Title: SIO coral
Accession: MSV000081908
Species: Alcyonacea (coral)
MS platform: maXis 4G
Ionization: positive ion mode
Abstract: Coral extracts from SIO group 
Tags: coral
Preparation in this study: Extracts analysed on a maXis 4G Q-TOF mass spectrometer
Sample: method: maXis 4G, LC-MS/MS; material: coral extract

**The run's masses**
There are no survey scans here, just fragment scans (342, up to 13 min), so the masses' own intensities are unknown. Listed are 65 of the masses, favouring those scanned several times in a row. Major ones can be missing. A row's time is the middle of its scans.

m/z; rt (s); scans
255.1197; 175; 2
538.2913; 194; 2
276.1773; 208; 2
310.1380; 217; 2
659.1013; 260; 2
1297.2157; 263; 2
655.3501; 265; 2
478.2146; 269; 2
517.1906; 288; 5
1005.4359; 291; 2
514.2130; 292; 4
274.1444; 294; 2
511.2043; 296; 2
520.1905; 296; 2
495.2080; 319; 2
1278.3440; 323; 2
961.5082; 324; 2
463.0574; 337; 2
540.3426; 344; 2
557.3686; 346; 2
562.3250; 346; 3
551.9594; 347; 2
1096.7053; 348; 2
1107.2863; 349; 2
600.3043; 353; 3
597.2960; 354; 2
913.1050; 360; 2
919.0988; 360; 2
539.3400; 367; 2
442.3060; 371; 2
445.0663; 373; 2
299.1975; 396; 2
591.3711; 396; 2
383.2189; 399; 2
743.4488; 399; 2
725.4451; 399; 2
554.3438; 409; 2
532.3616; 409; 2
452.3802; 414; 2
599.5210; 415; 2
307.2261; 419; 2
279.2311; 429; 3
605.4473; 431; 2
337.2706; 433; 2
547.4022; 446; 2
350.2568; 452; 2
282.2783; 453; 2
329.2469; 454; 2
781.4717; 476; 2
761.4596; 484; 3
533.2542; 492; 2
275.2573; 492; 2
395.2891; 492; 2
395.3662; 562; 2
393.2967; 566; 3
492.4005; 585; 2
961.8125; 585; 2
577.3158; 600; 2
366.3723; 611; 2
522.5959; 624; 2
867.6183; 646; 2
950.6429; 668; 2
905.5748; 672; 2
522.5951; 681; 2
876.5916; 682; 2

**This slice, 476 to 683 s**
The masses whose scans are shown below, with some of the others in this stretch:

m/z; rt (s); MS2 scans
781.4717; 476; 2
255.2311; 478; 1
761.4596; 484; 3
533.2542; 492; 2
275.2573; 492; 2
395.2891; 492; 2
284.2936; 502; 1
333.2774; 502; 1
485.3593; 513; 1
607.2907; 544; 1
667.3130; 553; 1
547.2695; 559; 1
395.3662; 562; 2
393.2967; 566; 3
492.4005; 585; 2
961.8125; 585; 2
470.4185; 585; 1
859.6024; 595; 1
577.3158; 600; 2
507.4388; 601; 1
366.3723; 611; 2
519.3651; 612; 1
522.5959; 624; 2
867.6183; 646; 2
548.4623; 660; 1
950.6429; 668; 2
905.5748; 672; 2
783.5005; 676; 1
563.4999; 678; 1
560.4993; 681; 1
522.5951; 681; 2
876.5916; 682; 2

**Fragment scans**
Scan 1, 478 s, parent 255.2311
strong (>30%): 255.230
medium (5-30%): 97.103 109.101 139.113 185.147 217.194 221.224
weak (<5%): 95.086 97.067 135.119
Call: Tentative composition C16H31O2+.

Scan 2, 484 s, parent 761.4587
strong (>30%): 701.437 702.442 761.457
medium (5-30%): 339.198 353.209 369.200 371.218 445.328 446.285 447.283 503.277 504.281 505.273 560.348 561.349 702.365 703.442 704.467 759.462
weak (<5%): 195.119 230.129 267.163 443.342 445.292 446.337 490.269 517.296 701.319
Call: Tentative composition C44H66NaO9+.
Peak formulas, by exact mass:
  371.218 C21H32NaO4+
  505.273 C26H42NaO8+
  701.437 C42H62NaO7+ (C2H4O2 lost)
  761.457 C44H66NaO9+ (precursor)

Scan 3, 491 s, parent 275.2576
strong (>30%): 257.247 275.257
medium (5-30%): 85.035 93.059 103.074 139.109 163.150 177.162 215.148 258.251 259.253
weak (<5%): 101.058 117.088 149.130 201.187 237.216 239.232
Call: Composition C16H35O3+; not identified further. This ion alone may not settle the call.
Peak formulas, by exact mass:
  257.247 C16H33O2+ (H2O lost)
  275.257 C16H35O3+ (precursor)

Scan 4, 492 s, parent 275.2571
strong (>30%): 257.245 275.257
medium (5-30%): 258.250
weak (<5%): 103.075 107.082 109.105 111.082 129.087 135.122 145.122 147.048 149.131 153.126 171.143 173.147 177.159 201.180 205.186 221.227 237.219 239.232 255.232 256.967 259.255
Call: Composition C16H35O3+; not identified further. This ion alone may not settle the call.
Peak formulas, by exact mass:
  257.245 C16H33O2+ (H2O lost)
  275.257 C16H35O3+ (precursor)

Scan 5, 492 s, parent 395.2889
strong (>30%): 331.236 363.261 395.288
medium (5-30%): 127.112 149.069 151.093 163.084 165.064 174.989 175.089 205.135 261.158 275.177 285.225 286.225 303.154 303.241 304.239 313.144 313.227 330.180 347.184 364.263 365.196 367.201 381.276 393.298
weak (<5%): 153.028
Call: Losses from the precursor: CH4O to 363.261. By mass alone: 153.028 C6H5N2O3+, 127.112 C8H15O+. Formula candidates: C22H39N2O4+ 0.15.

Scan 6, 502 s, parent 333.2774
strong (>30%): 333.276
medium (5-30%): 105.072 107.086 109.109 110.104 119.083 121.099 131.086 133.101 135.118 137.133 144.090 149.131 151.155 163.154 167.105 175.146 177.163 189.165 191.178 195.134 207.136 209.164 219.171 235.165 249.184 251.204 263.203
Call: Tentative composition C22H37O2+.

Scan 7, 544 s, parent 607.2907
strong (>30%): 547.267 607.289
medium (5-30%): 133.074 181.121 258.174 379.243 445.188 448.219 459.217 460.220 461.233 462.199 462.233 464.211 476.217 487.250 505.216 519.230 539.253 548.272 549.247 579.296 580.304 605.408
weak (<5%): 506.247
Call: Tentative composition C36H39N4O5+.
Peak formulas, by exact mass:
  445.188 C30H25N2O2+
  460.220 C27H30N3O4+
  462.199 C26H28N3O5+
  464.211 C33H26N3+
  476.217 C27H30N3O5+
  487.250 C32H31N4O+
  505.216 C35H27N3O+•
  506.247 C35H30N4+•
  519.230 C36H29N3O+•
  539.253 C33H35N2O5+ (C3H4N2 lost)
  547.267 C34H35N4O3+ (C2H4O2 lost)
  549.247 C33H33N4O4+ (C3H6O lost)
  579.296 C35H39N4O4+ (CO lost)
  607.289 C36H39N4O5+ (precursor)

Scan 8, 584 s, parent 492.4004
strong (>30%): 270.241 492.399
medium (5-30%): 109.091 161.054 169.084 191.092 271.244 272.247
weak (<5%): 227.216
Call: Likely formula C28H55NO4 ([M+Na]+, ion C28H55NNaO4+). This ion alone may not settle the call.
Peak formulas, by exact mass:
  169.084 C9H13O3+
  270.241 C16H32NO2+
  492.399 C28H55NNaO4+ (precursor)

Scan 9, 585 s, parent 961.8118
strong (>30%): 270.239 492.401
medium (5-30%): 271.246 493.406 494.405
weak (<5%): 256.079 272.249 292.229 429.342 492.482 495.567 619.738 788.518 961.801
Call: Comes out with scan 8, and together they fit one molecule, C28H55NO4, as [M+Na]+ there and [2M+Na]+ here. Tentatively 2-[dodecanoyl(2-hydroxyethyl)amino]ethyl dodecanoate, CCCCCCCCCCCC(=O)OCCN(CCO)C(=O)CCCCCCCCCCC or a related isomer (C28H55NO4, [2M+Na]+). This ion alone may not settle the call.
Peak formulas, by exact mass:
  494.405 C26H56NO7+
  961.801 C56H110N2NaO8+ (precursor)

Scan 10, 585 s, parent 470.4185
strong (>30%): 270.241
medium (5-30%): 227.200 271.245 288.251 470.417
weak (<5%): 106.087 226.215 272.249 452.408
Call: Comes out with scan 9, and the two masses fit one molecule, C28H55NO4, as [2M+Na]+ there and [M+H]+ here. That would make the ion C28H56NO4+.
Candidates for C28H55NO4 [M+H]+, with the chance of each:
  0.43 2-[dodecanoyl(2-hydroxyethyl)amino]ethyl dodecanoate, CCCCCCCCCCCC(=O)OCCN(CCO)C(=O)CCCCCCCCCCC
  0.08 2-(2-dodecanoyloxyethylamino)ethyl dodecanoate, CCCCCCCCCCCC(=O)OCCNCCOC(=O)CCCCCCCCCCC
  0.49 not listed
Peak formulas, by exact mass:
  226.215 C14H28NO+
  227.200 C14H27O2+
  270.241 C16H32NO2+
  288.251 C16H34NO3+
  470.417 C28H56NO4+ (precursor)

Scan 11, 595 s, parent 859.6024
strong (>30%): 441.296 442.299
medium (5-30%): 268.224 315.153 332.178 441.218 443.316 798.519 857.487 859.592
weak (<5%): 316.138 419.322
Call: Composition C52H84NaO8+; not identified further. Likely class: Benzene and substituted derivatives.
Peak formulas, by exact mass:
  441.296 C26H42NaO4+
  443.316 C28H43O4+

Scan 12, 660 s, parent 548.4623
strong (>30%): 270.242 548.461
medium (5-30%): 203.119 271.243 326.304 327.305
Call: Likely formula C32H63NO4 ([M+Na]+, ion C32H63NNaO4+). This ion alone may not settle the call.
Peak formulas, by exact mass:
  270.242 C16H32NO2+
  326.304 C20H40NO2+
  548.461 C32H63NNaO4+ (precursor)

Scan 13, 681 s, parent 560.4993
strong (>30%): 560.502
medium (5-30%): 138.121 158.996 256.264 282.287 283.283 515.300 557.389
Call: Composition C34H67NNaO3+; not identified further. This ion alone may not settle the call.

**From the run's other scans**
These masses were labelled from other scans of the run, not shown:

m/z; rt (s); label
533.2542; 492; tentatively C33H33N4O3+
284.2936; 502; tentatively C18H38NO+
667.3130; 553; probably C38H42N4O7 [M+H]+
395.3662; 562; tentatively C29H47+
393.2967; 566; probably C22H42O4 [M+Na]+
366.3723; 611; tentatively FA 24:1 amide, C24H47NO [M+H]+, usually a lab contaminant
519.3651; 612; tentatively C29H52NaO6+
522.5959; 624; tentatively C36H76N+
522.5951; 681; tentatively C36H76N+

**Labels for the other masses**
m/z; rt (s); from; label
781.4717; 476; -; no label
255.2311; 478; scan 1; tentatively C16H31O2+
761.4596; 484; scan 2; tentatively C44H66NaO9+
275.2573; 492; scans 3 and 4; probably C16H35O3+
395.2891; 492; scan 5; no label
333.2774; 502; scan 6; tentatively C22H37O2+
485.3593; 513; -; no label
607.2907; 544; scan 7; tentatively C36H39N4O5+
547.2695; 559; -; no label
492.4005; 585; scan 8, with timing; probably [M+Na]+ of the molecule that gives 961.8125 (C28H55NO4), usually a lab contaminant
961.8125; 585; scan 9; tentatively 2-[dodecanoyl(2-hydroxyethyl)amino]ethyl dodecanoate or an isomer, C28H55NO4 [2M+Na]+, usually a lab contaminant
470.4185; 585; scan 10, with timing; probably [M+H]+ of the molecule that gives 961.8125 (C28H55NO4), usually a lab contaminant
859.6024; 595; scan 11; C52H84NaO8+
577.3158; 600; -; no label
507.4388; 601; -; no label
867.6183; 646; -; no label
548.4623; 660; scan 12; probably C32H63NO4 [M+Na]+
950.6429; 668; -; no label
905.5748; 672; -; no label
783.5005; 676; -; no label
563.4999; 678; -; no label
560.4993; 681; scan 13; probably C34H67NNaO3+
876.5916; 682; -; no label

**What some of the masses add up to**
- At 585 s, 3 masses probably come from one molecule, tentatively 2-[dodecanoyl(2-hydroxyethyl)amino]ethyl dodecanoate or an isomer (C28H55NO4), usually a lab contaminant: 961.8125 [2M+Na]+, 470.4185 [M+H]+ and 492.4005 [M+Na]+.